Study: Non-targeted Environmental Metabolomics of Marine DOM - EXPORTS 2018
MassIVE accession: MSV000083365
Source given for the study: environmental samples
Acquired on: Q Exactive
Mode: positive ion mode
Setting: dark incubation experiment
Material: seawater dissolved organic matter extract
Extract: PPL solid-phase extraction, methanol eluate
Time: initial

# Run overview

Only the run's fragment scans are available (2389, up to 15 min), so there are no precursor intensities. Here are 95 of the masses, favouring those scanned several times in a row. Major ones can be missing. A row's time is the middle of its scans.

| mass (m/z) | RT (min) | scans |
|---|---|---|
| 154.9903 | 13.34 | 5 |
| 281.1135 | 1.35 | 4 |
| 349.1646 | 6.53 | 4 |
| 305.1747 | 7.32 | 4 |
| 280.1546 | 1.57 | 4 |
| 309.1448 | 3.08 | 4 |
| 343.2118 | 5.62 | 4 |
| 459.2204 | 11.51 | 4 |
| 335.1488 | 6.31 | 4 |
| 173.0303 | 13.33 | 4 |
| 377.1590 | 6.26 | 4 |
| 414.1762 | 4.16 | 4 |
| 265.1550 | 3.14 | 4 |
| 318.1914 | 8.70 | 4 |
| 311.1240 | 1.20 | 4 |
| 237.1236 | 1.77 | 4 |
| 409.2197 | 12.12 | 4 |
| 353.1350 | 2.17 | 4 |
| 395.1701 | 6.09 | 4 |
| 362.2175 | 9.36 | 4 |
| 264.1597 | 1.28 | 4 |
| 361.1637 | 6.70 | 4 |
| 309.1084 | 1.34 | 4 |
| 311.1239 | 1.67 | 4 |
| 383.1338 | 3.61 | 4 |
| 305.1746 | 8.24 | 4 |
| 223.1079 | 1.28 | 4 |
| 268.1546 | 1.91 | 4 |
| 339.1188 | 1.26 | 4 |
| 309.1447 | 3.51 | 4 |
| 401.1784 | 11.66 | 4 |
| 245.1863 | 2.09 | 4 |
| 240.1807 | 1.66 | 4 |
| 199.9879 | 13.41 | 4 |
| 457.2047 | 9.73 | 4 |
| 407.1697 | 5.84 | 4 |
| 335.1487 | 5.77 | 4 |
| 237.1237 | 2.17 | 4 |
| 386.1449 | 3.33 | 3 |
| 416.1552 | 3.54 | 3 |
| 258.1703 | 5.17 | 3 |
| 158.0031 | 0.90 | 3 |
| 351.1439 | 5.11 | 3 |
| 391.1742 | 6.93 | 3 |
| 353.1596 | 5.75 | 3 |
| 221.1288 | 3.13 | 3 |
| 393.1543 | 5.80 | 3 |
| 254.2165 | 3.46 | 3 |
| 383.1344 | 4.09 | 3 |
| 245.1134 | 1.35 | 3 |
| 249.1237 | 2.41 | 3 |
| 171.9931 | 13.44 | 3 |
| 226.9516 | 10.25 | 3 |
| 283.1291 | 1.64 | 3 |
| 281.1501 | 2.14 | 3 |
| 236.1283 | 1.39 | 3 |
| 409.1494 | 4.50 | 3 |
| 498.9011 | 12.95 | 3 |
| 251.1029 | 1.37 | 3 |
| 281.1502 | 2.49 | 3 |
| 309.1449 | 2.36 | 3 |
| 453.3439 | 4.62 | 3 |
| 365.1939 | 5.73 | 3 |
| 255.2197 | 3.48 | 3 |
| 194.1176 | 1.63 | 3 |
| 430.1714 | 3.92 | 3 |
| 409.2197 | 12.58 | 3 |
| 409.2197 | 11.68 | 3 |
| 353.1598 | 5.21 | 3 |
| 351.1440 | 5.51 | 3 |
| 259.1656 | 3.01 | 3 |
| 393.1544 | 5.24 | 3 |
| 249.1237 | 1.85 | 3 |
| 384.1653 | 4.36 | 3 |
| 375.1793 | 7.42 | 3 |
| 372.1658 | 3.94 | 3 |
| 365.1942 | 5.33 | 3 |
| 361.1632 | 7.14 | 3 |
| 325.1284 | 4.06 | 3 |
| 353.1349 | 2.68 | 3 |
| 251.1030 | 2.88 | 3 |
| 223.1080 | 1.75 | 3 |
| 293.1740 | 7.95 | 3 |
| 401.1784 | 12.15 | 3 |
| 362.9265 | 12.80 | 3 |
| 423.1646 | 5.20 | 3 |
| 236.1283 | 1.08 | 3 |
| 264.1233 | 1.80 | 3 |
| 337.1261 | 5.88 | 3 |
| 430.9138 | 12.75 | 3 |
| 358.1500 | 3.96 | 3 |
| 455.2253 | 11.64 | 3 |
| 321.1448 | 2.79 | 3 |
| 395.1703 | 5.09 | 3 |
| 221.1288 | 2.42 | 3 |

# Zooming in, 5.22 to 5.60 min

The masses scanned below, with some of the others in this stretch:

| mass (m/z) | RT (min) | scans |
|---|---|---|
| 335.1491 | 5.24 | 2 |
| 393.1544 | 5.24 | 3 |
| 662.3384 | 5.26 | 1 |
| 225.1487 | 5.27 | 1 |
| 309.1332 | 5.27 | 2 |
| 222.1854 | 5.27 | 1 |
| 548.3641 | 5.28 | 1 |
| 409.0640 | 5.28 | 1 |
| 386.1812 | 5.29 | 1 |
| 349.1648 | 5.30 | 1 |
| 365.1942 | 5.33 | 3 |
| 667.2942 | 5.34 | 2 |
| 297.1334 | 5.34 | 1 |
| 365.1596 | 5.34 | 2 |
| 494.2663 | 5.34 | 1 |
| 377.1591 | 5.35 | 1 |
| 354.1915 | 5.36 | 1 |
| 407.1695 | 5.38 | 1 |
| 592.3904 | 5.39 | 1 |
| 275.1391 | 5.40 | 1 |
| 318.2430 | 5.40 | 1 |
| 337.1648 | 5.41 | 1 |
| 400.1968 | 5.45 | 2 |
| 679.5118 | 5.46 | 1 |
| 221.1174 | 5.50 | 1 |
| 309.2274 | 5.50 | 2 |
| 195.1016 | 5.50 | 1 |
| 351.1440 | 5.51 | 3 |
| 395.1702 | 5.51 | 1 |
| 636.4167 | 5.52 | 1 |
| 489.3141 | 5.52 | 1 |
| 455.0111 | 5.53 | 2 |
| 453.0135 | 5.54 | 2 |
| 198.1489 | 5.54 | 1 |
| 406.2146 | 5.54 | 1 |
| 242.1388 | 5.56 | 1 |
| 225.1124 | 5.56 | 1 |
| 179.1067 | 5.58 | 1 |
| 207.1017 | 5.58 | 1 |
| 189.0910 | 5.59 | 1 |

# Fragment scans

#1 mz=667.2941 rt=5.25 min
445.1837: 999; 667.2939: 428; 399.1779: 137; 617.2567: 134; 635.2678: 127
Best ion formula, uncertain: C31H48NaO14+. Another ion of the same compound would help confirm this.
Peak assignments:
667.2939: C31H48NaO14+ precursor
635.2678: C30H44NaO13+ (loss of CH4O)
445.1837: C22H30NaO8+
399.1779: C21H28NaO6+

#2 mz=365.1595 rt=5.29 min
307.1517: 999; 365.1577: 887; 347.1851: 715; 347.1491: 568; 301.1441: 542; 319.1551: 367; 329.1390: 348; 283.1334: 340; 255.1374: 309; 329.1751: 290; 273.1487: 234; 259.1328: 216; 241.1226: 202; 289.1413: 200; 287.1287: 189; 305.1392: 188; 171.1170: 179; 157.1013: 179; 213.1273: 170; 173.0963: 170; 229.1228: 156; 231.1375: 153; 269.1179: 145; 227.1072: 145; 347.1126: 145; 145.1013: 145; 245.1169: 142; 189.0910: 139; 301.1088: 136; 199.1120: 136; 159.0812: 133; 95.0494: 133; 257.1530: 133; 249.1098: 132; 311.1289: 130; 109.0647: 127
C19H25O7+; most likely C19H24O7 as [M+H]+. No structure assigned.
Peak assignments:
365.1577: C19H25O7+ precursor
347.1491: C19H23O6+ (loss of H2O)
329.1390: C19H21O5+ (loss of 2 H2O)
319.1551: C18H23O5+ (loss of CH2O2)
311.1289: C19H19O4+ (loss of 3 H2O)
305.1392: C17H21O5+ (loss of C2H4O2)
301.1441: C18H21O4+ (loss of CH2O2 + H2O)
287.1287: C17H19O4+ (loss of C2H6O3)
283.1334: C18H19O3+
273.1487: C17H21O3+ (loss of C2H4O4)
269.1179: C17H17O3+
259.1328: C16H19O3+ (loss of C3H6O4)
257.1530: C17H21O2+ (loss of C2H4O5)
255.1374: C17H19O2+ (loss of C2H6O5)
245.1169: C15H17O3+ (loss of C4H8O4)
241.1226: C16H17O2+ (loss of C3H8O5)
231.1375: C15H19O2+ (loss of C4H6O5)
229.1228: C15H17O2+ (loss of C4H8O5)
227.1072: C15H15O2+ (loss of C4H10O5)
213.1273: C15H17O+ (loss of C4H8O6)
199.1120: C14H15O+ (loss of C5H10O6)
189.0910: C12H13O2+ (loss of C7H12O5)
173.0963: C12H13O+ (loss of C7H12O6)
171.1170: C13H15+ (loss of C6H10O7)
159.0812: C11H11O+
157.1013: C12H13+
145.1013: C11H13+
109.0647: C7H9O+
95.0494: C6H7O+

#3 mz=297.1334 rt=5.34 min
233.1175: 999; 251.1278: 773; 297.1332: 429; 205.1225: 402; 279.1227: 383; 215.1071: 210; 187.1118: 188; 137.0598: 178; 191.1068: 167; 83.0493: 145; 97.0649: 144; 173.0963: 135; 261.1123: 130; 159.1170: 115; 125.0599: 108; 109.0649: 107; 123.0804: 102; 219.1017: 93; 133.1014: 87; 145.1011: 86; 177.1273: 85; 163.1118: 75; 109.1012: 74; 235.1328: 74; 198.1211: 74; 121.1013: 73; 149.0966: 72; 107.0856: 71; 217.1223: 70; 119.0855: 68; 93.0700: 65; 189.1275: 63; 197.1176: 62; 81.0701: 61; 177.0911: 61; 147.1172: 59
C15H21O6+; most likely C15H20O6 as [M+H]+. No structure assigned.
Peak assignments:
297.1332: C15H21O6+ precursor
279.1227: C15H19O5+ (loss of H2O)
261.1123: C15H17O4+ (loss of 2 H2O)
251.1278: C14H19O4+ (loss of CH2O2)
235.1328: C14H19O3+ (loss of CH2O3)
233.1175: C14H17O3+ (loss of CH2O2 + H2O)
219.1017: C13H15O3+ (loss of C2H6O3)
217.1223: C14H17O2+ (loss of CH4O4)
215.1071: C14H15O2+
205.1225: C13H17O2+ (loss of C2H4O4)
197.1176: C11H17O3+ (loss of C4H4O3)
191.1068: C12H15O2+ (loss of C3H6O4)
189.1275: C13H17O+ (loss of C2H4O5)
187.1118: C13H15O+ (loss of C2H6O5)
177.1273: C12H17O+ (loss of C3H4O5)
177.0911: C11H13O2+ (loss of C4H8O4)
173.0963: C12H13O+ (loss of C3H8O5)
163.1118: C11H15O+ (loss of C4H6O5)
159.1170: C12H15+ (loss of C3H6O6)
149.0966: C10H13O+ (loss of C5H8O5)
147.1172: C11H15+ (loss of C4H6O6)
145.1011: C11H13+ (loss of C4H8O6)
137.0598: C8H9O2+ (loss of C7H12O4)
133.1014: C10H13+ (loss of C5H8O6)
125.0599: C7H9O2+ (loss of C8H12O4)
121.1013: C9H13+ (loss of C6H8O6)
119.0855: C9H11+ (loss of C6H10O6)
109.1012: C8H13+ (loss of C7H8O6)
109.0649: C7H9O+ (loss of C8H12O5)
107.0856: C8H11+ (loss of C7H10O6)
97.0649: C6H9O+
93.0700: C7H9+
83.0493: C5H7O+
81.0701: C6H9+

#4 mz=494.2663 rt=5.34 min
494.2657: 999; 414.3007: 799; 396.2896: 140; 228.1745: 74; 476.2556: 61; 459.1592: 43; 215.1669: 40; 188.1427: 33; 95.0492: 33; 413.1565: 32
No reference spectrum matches. Tentative formulas, best first: C26H41NO6P+, score 0.81. The first would be C26H40NO6P as [M+H]+. Assuming C26H41NO6P+: assigned ions: 476.2556 C26H39NO5P+, 414.3007 C26H40NO3+, 396.2896 C26H38NO2+, 228.1745 C16H22N+, 188.1427 C13H18N+, 95.0492 C6H7O+. Mass differences fit HPO3 to 414.3007, H3PO4 to 396.2896.

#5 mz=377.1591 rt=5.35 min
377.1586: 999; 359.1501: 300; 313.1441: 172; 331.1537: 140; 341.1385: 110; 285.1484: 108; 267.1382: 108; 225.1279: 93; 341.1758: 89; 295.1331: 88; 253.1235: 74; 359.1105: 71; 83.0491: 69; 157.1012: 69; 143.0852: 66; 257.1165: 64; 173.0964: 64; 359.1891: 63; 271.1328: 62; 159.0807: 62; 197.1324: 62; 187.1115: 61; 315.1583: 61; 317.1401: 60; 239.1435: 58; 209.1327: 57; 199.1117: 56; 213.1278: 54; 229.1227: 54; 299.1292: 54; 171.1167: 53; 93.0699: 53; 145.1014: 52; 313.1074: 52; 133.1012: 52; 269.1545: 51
Composition C20H25O7+; not identified further.
Peak assignments:
377.1586: C20H25O7+ precursor
359.1501: C20H23O6+ (loss of H2O)
341.1385: C20H21O5+ (loss of 2 H2O)
331.1537: C19H23O5+ (loss of CH2O2)
315.1583: C19H23O4+ (loss of CH2O3)
313.1441: C19H21O4+ (loss of CH2O2 + H2O)
313.1074: C18H17O5+
295.1331: C19H19O3+
285.1484: C18H21O3+ (loss of C2H4O4)
271.1328: C17H19O3+ (loss of C3H6O4)
269.1545: C18H21O2+ (loss of C2H4O5)
267.1382: C18H19O2+ (loss of C2H6O5)
257.1165: C16H17O3+ (loss of C4H8O4)
239.1435: C17H19O+ (loss of C3H6O6)
229.1227: C15H17O2+ (loss of C5H8O5)
225.1279: C16H17O+ (loss of C4H8O6)
213.1278: C15H17O+ (loss of C5H8O6)
209.1327: C16H17+ (loss of C4H8O7)
199.1117: C14H15O+ (loss of C6H10O6)
197.1324: C15H17+ (loss of C5H8O7)
187.1115: C13H15O+ (loss of C7H10O6)
173.0964: C12H13O+
171.1167: C13H15+
159.0807: C11H11O+
157.1012: C12H13+
145.1014: C11H13+
143.0852: C11H11+
133.1012: C10H13+
93.0699: C7H9+
83.0491: C5H7O+

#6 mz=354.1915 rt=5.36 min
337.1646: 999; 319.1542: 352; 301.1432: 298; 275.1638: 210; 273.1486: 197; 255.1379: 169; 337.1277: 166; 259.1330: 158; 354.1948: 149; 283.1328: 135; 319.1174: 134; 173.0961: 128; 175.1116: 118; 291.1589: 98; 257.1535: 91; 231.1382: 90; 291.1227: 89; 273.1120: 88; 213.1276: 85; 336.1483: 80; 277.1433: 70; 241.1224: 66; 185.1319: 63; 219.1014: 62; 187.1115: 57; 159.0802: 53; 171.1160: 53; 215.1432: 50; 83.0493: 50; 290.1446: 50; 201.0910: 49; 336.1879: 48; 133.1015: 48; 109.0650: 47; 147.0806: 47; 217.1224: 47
C18H28NO6+; most likely C18H24O6 as [M+NH4]+. No structure assigned.
Peak assignments:
354.1948: C18H28NO6+ precursor
337.1646: C18H25O6+ (loss of NH3)
319.1542: C18H23O5+ (loss of H2O + NH3)
301.1432: C18H21O4+ (loss of 2 H2O + NH3)
291.1589: C17H23O4+ (loss of CH5NO2)
291.1227: C16H19O5+
283.1328: C18H19O3+
277.1433: C16H21O4+ (loss of C2H7NO2)
275.1638: C17H23O3+ (loss of CH5NO3)
273.1486: C17H21O3+
273.1120: C16H17O4+
259.1330: C16H19O3+
257.1535: C17H21O2+
255.1379: C17H19O2+
241.1224: C16H17O2+
231.1382: C15H19O2+ (loss of C3H9NO4)
219.1014: C13H15O3+ (loss of C5H13NO3)
217.1224: C14H17O2+ (loss of C4H11NO4)
215.1432: C15H19O+ (loss of C3H9NO5)
213.1276: C15H17O+
187.1115: C13H15O+ (loss of C5H13NO5)
185.1319: C14H17+ (loss of C4H11NO6)
175.1116: C12H15O+ (loss of C6H13NO5)
173.0961: C12H13O+ (loss of C6H15NO5)
171.1160: C13H15+ (loss of C5H13NO6)
159.0802: C11H11O+ (loss of C7H17NO5)
147.0806: C10H11O+
133.1015: C10H13+
109.0650: C7H9O+
83.0493: C5H7O+

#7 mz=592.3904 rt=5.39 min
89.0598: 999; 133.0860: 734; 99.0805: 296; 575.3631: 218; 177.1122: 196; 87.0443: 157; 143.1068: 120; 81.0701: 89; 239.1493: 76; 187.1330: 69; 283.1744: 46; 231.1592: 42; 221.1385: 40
C26H58NO13+; most likely C26H54O13 as [M+NH4]+. No structure assigned.
Peak assignments:
575.3631: C26H55O13+ (loss of NH3)
283.1744: C12H27O7+
239.1493: C10H23O6+
231.1592: C12H23O4+
221.1385: C10H21O5+
187.1330: C10H19O3+
177.1122: C8H17O4+
143.1068: C8H15O2+
133.0860: C6H13O3+
99.0805: C6H11O+
89.0598: C4H9O2+
87.0443: C4H7O2+
81.0701: C6H9+

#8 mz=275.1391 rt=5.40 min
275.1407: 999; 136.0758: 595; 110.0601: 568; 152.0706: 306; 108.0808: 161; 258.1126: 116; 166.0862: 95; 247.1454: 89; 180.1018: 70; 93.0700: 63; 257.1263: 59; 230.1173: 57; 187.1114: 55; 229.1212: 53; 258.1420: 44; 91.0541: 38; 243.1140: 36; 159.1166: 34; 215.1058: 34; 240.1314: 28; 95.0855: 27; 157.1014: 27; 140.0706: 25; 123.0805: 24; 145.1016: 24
Composition C15H19N2O3+; not identified further.
Peak assignments:
275.1407: C15H19N2O3+ precursor
258.1126: C15H16NO3+ (loss of NH3)
230.1173: C14H16NO2+ (loss of CH3NO)
187.1114: C13H15O+ (loss of C2H4N2O2)
180.1018: C10H14NO2+ (loss of C5H5NO)
166.0862: C9H12NO2+ (loss of C6H7NO)
159.1166: C12H15+ (loss of C3H4N2O3)
157.1014: C12H13+ (loss of C3H6N2O3)
152.0706: C8H10NO2+ (loss of C7H9NO)
145.1016: C11H13+ (loss of C4H6N2O3)
140.0706: C7H10NO2+ (loss of C8H9NO)
136.0758: C8H10NO+ (loss of C7H9NO2)
110.0601: C6H8NO+ (loss of C9H11NO2)
108.0808: C7H10N+ (loss of C8H9NO3)
95.0855: C7H11+ (loss of C8H8N2O3)
93.0700: C7H9+ (loss of C8H10N2O3)
91.0541: C7H7+ (loss of C8H12N2O3)

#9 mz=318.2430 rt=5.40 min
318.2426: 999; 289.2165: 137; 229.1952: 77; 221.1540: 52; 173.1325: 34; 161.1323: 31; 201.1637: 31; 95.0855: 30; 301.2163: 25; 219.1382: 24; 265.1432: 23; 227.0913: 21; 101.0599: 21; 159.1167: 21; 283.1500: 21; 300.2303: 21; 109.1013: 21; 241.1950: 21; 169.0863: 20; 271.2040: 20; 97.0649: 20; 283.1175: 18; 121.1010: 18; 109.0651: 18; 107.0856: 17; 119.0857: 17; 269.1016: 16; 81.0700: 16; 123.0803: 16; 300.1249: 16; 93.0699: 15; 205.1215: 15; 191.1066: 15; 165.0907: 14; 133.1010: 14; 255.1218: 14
Composition C20H32NO2+; not identified further.
Peak assignments:
318.2426: C20H32NO2+ precursor
301.2163: C20H29O2+ (loss of NH3)
289.2165: C19H29O2+ (loss of CH3N)
241.1950: C18H25+ (loss of C2H7NO2)
229.1952: C17H25+ (loss of C3H7NO2)
221.1540: C14H21O2+ (loss of C6H11N)
219.1382: C14H19O2+ (loss of C6H13N)
205.1215: C13H17O2+ (loss of C7H15N)
201.1637: C15H21+ (loss of C5H11NO2)
191.1066: C12H15O2+ (loss of C8H17N)
173.1325: C13H17+ (loss of C7H15NO2)
165.0907: C10H13O2+ (loss of C10H19N)
161.1323: C12H17+ (loss of C8H15NO2)
159.1167: C12H15+ (loss of C8H17NO2)
133.1010: C10H13+ (loss of C10H19NO2)
121.1010: C9H13+ (loss of C11H19NO2)
119.0857: C9H11+ (loss of C11H21NO2)
109.1013: C8H13+
109.0651: C7H9O+
107.0856: C8H11+
101.0599: C5H9O2+
97.0649: C6H9O+
95.0855: C7H11+
93.0699: C7H9+
81.0700: C6H9+

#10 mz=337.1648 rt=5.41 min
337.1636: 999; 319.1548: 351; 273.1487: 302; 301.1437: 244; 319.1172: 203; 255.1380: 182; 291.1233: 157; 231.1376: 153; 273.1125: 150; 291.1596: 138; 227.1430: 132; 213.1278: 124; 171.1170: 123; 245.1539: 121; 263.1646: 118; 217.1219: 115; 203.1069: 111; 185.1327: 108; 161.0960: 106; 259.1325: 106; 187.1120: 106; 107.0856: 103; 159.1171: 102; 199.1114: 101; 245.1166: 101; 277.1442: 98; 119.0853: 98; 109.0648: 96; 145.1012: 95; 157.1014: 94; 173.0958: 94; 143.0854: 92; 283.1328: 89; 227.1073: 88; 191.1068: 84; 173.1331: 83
Composition C18H25O6+; not identified further.
Peak assignments:
337.1636: C18H25O6+ precursor
319.1548: C18H23O5+ (loss of H2O)
301.1437: C18H21O4+ (loss of 2 H2O)
291.1596: C17H23O4+ (loss of CH2O2)
291.1233: C16H19O5+ (loss of C2H6O)
283.1328: C18H19O3+ (loss of 3 H2O)
277.1442: C16H21O4+ (loss of C2H4O2)
273.1487: C17H21O3+ (loss of CH2O2 + H2O)
273.1125: C16H17O4+
263.1646: C16H23O3+ (loss of C2H2O3)
259.1325: C16H19O3+ (loss of C2H6O3)
255.1380: C17H19O2+
245.1539: C16H21O2+ (loss of C2H4O4)
245.1166: C15H17O3+ (loss of C3H8O3)
231.1376: C15H19O2+ (loss of C3H6O4)
227.1430: C16H19O+ (loss of C2H6O5)
227.1073: C15H15O2+
217.1219: C14H17O2+ (loss of C4H8O4)
213.1278: C15H17O+ (loss of C3H8O5)
203.1069: C13H15O2+ (loss of C5H10O4)
199.1114: C14H15O+ (loss of C4H10O5)
191.1068: C12H15O2+ (loss of C6H10O4)
187.1120: C13H15O+ (loss of C5H10O5)
185.1327: C14H17+ (loss of C4H8O6)
173.1331: C13H17+ (loss of C5H8O6)
173.0958: C12H13O+ (loss of C6H12O5)
171.1170: C13H15+ (loss of C5H10O6)
161.0960: C11H13O+ (loss of C7H12O5)
159.1171: C12H15+ (loss of C6H10O6)
157.1014: C12H13+ (loss of C6H12O6)
145.1012: C11H13+ (loss of C7H12O6)
143.0854: C11H11+ (loss of C7H14O6)
119.0853: C9H11+
109.0648: C7H9O+
107.0856: C8H11+

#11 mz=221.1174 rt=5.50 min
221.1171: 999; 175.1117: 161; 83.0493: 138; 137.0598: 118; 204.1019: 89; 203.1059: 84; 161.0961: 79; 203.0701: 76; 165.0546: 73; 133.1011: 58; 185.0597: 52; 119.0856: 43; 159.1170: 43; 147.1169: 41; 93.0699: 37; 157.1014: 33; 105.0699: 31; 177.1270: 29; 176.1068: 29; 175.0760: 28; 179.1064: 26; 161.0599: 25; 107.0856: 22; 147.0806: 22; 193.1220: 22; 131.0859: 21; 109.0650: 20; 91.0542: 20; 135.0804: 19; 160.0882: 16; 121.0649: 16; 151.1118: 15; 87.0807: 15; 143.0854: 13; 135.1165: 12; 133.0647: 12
Composition C13H17O3+; not identified further.
Peak assignments:
221.1171: C13H17O3+ precursor
203.1059: C13H15O2+ (loss of H2O)
193.1220: C12H17O2+ (loss of CO)
179.1064: C11H15O2+ (loss of C2H2O)
177.1270: C12H17O+ (loss of CO2)
175.1117: C12H15O+ (loss of CH2O2)
175.0760: C11H11O2+ (loss of C2H6O)
165.0546: C9H9O3+ (loss of C4H8)
161.0961: C11H13O+ (loss of C2H4O2)
161.0599: C10H9O2+ (loss of C3H8O)
160.0882: C11H12O+•
159.1170: C12H15+ (loss of CH2O3)
157.1014: C12H13+ (loss of CH2O2 + H2O)
151.1118: C10H15O+ (loss of C3H2O2)
147.1169: C11H15+ (loss of C2H2O3)
147.0806: C10H11O+ (loss of C3H6O2)
143.0854: C11H11+ (loss of C2H6O3)
137.0598: C8H9O2+ (loss of C5H8O)
135.1165: C10H15+ (loss of C3H2O3)
135.0804: C9H11O+ (loss of C4H6O2)
133.1011: C10H13+ (loss of C3H4O3)
133.0647: C9H9O+ (loss of C4H8O2)
131.0859: C10H11+ (loss of C3H6O3)
121.0649: C8H9O+ (loss of C5H8O2)
119.0856: C9H11+ (loss of C4H6O3)
109.0650: C7H9O+ (loss of C6H8O2)
107.0856: C8H11+ (loss of C5H6O3)
105.0699: C8H9+ (loss of C5H8O3)
93.0699: C7H9+ (loss of C6H8O3)
91.0542: C7H7+ (loss of C6H10O3)
87.0807: C5H11O+ (loss of C8H6O2)
83.0493: C5H7O+ (loss of C8H10O2)

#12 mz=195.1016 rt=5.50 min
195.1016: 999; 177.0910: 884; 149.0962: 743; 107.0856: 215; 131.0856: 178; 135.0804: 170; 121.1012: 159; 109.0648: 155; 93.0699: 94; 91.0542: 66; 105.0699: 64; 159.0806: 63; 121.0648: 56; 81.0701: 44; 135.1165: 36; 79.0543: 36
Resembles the [M+H]+ spectrum of Terrecyclic Acid (C=C1C(=O)CC2C3CCC(C(=O)O)C12CC3(C)C, m/z 249.1485); the precursor differs by -C4H6. So [M+H]+ of C11H14O3. The formula is firmer than the structure.
Peak assignments:
195.1016: C11H15O3+ precursor
177.0910: C11H13O2+ (loss of H2O)
159.0806: C11H11O+ (loss of 2 H2O)
149.0962: C10H13O+ (loss of CH2O2)
135.0804: C9H11O+ (loss of C2H4O2)
131.0856: C10H11+ (loss of CH2O2 + H2O)
121.1012: C9H13+ (loss of C2H2O3)
121.0648: C8H9O+ (loss of C3H6O2)
109.0648: C7H9O+ (loss of C4H6O2)
107.0856: C8H11+ (loss of C3H4O3)
105.0699: C8H9+ (loss of C3H6O3)
93.0699: C7H9+ (loss of C4H6O3)
91.0542: C7H7+ (loss of C4H8O3)
81.0701: C6H9+ (loss of C5H6O3)
79.0543: C6H7+ (loss of C5H8O3)

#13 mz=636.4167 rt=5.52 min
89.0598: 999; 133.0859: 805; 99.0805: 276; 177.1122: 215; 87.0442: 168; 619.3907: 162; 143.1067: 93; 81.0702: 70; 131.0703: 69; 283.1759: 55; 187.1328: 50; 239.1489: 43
C28H62NO14+; most likely C28H58O14 as [M+NH4]+. No structure assigned.
Peak assignments:
619.3907: C28H59O14+ (loss of NH3)
283.1759: C12H27O7+
239.1489: C10H23O6+
187.1328: C10H19O3+
177.1122: C8H17O4+
143.1067: C8H15O2+
133.0859: C6H13O3+
131.0703: C6H11O3+
99.0805: C6H11O+
89.0598: C4H9O2+
87.0442: C4H7O2+
81.0702: C6H9+

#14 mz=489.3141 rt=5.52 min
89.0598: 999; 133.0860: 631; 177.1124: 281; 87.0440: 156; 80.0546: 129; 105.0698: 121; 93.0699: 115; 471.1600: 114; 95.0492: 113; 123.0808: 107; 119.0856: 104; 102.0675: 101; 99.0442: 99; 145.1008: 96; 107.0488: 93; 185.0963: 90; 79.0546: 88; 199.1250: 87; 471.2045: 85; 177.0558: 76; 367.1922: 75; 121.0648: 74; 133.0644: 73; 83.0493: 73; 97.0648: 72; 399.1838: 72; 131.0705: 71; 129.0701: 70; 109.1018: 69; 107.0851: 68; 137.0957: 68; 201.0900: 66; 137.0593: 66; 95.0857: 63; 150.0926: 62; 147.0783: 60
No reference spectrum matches. Formula: undetermined. Low-mass fragments fit 145.1008 C11H13+, 137.0957 C9H13O+, 133.0860 C6H13O3+, 133.0644 C9H9O+, 131.0705 C6H11O3+, 129.0701 C10H9+, 121.0648 C8H9O+, 119.0856 C9H11+, 109.1018 C8H13+, 107.0851 C8H11+, 107.0488 C7H7O+, 105.0698 C8H9+, 99.0442 C5H7O2+, 97.0648 C6H9O+, 95.0857 C7H11+, 95.0492 C6H7O+, 93.0699 C7H9+, 89.0598 C4H9O2+, 87.0440 C4H7O2+, 83.0493 C5H7O+, 79.0546 C6H7+. Possible markers: 133.0860 (polyethylene glycol unit), 89.0598 (polyethylene glycol unit).

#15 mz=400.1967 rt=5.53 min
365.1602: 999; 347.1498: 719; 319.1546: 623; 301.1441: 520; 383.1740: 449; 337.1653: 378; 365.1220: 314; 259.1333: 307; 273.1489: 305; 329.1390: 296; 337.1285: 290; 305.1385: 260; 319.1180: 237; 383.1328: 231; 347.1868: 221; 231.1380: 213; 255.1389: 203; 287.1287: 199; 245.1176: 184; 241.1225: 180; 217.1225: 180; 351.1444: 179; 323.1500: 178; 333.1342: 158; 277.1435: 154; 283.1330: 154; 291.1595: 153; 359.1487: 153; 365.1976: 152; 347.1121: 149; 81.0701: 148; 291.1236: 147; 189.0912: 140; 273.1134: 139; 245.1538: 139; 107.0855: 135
C19H30NO8+; most likely C19H26O8 as [M+NH4]+. No structure assigned.
Peak assignments:
365.1602: C19H25O7+ (loss of H2O + NH3)
351.1444: C18H23O7+
347.1498: C19H23O6+ (loss of 2 H2O + NH3)
337.1653: C18H25O6+ (loss of CH5NO2)
337.1285: C17H21O7+
333.1342: C18H21O6+
329.1390: C19H21O5+
323.1500: C17H23O6+ (loss of C2H7NO2)
319.1546: C18H23O5+
319.1180: C17H19O6+
305.1385: C17H21O5+
301.1441: C18H21O4+
291.1595: C17H23O4+ (loss of C2H7NO4)
291.1236: C16H19O5+
287.1287: C17H19O4+
283.1330: C18H19O3+
277.1435: C16H21O4+ (loss of C3H9NO4)
273.1489: C17H21O3+
259.1333: C16H19O3+
255.1389: C17H19O2+
245.1538: C16H21O2+ (loss of C3H9NO6)
241.1225: C16H17O2+
231.1380: C15H19O2+ (loss of C4H11NO6)
217.1225: C14H17O2+ (loss of C5H13NO6)
189.0912: C12H13O2+
107.0855: C8H11+
81.0701: C6H9+

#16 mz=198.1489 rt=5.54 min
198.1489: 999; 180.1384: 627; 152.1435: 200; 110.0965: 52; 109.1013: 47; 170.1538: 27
Composition C11H20NO2+; not identified further.
Peak assignments:
198.1489: C11H20NO2+ precursor
180.1384: C11H18NO+ (loss of H2O)
170.1538: C10H20NO+ (loss of CO)
152.1435: C10H18N+ (loss of CH2O2)
110.0965: C7H12N+ (loss of C4H8O2)
109.1013: C8H13+ (loss of C3H7NO2)

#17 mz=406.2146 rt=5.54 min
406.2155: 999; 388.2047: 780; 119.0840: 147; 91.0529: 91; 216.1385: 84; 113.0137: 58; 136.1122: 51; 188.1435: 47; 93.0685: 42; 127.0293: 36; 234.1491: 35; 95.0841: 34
C23H33ClNO3+; most likely C23H32ClNO3 as [M+H]+. No structure assigned.
Peak assignments:
406.2155: C23H33ClNO3+ precursor
388.2047: C23H31ClNO2+ (loss of H2O)
234.1491: C14H20NO2+ (loss of C9H13ClO)
216.1385: C14H18NO+ (loss of C9H15ClO2)
188.1435: C13H18N+
136.1122: C9H14N+
Candidates for C23H32ClNO3 [M+H]+, with the chance of each:
halichlorine, CC1C=CC(O)C=C(Cl)CCOC(=O)C2=CCC3CCCC4(CCCC14)N3C2: 0.19
not listed: 0.81

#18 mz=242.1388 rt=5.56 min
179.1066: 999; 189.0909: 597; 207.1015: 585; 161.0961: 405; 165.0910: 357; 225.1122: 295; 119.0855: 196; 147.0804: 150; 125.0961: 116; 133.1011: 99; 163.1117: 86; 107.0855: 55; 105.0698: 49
Composition C12H20NO4+; not identified further.
Peak assignments:
225.1122: C12H17O4+ (loss of NH3)
207.1015: C12H15O3+ (loss of H2O + NH3)
189.0909: C12H13O2+ (loss of 2 H2O + NH3)
179.1066: C11H15O2+ (loss of CH5NO2)
165.0910: C10H13O2+ (loss of C2H7NO2)
163.1117: C11H15O+ (loss of CH5NO3)
161.0961: C11H13O+
147.0804: C10H11O+
133.1011: C10H13+ (loss of C2H7NO4)
125.0961: C8H13O+ (loss of C4H7NO3)
119.0855: C9H11+ (loss of C3H9NO4)
107.0855: C8H11+ (loss of C4H9NO4)
105.0698: C8H9+ (loss of C4H11NO4)

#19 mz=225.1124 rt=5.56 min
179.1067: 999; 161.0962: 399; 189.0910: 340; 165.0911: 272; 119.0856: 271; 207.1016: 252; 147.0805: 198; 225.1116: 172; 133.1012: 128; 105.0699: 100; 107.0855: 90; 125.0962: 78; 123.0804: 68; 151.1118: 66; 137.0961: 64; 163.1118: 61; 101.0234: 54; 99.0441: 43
Composition C12H17O4+; not identified further.
Peak assignments:
225.1116: C12H17O4+ precursor
207.1016: C12H15O3+ (loss of H2O)
189.0910: C12H13O2+ (loss of 2 H2O)
179.1067: C11H15O2+ (loss of CH2O2)
165.0911: C10H13O2+ (loss of C2H4O2)
163.1118: C11H15O+ (loss of CH2O3)
161.0962: C11H13O+ (loss of CH2O2 + H2O)
151.1118: C10H15O+ (loss of C2H2O3)
147.0805: C10H11O+ (loss of C2H6O3)
137.0961: C9H13O+ (loss of C3H4O3)
133.1012: C10H13+ (loss of C2H4O4)
125.0962: C8H13O+ (loss of C4H4O3)
119.0856: C9H11+ (loss of C3H6O4)
107.0855: C8H11+ (loss of C4H6O4)
105.0699: C8H9+ (loss of C4H8O4)
101.0234: C4H5O3+ (loss of C8H12O)
99.0441: C5H7O2+ (loss of C7H10O2)

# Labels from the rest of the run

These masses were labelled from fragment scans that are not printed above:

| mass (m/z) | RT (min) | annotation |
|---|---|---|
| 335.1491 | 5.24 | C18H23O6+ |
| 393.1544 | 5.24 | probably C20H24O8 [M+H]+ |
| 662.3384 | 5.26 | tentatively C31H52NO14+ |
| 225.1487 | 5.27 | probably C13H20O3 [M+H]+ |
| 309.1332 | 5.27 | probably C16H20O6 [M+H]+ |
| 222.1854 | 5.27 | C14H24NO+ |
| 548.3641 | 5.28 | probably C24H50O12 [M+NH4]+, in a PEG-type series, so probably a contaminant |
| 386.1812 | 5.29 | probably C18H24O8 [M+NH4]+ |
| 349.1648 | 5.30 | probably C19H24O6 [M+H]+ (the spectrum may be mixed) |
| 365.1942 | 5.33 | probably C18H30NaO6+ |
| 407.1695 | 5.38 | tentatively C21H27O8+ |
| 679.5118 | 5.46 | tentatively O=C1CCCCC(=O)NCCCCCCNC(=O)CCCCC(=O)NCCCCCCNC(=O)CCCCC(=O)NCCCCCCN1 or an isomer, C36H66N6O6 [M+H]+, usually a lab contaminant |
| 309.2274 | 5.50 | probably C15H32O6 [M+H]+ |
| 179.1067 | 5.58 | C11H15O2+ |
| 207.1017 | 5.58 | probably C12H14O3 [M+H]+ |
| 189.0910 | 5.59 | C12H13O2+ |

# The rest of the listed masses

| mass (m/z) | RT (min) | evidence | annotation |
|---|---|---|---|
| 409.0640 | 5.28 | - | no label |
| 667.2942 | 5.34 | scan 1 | tentatively C31H48NaO14+ |
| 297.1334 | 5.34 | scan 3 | probably C15H20O6 [M+H]+ |
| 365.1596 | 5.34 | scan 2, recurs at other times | probably C19H24O7 [M+H]+ (perhaps background, or a peak's tail) |
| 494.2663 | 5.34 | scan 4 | no label |
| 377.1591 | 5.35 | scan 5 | C20H25O7+ |
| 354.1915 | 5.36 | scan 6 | probably C18H24O6 [M+NH4]+ |
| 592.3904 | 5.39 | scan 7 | probably C26H54O13 [M+NH4]+, in a PEG-type series, so probably a contaminant |
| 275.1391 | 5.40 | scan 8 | C15H19N2O3+ |
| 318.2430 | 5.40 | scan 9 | C20H32NO2+ |
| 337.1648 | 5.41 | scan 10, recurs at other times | C18H25O6+ (perhaps background, or a peak's tail) |
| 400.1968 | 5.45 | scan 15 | probably C19H26O8 [M+NH4]+ |
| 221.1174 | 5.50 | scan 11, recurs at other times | C13H17O3+ (perhaps background, or a peak's tail) |
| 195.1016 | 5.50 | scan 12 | probably C11H14O3 [M+H]+ |
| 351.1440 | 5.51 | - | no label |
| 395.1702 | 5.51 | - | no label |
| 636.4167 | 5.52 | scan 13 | probably C28H58O14 [M+NH4]+, in a PEG-type series, so probably a contaminant |
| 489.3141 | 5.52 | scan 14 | no label |
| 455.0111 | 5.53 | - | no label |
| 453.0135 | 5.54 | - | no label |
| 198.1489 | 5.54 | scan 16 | C11H20NO2+ |
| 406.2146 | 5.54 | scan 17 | probably C23H32ClNO3 [M+H]+ |
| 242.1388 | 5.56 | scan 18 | C12H20NO4+ |
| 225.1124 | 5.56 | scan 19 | C12H17O4+ |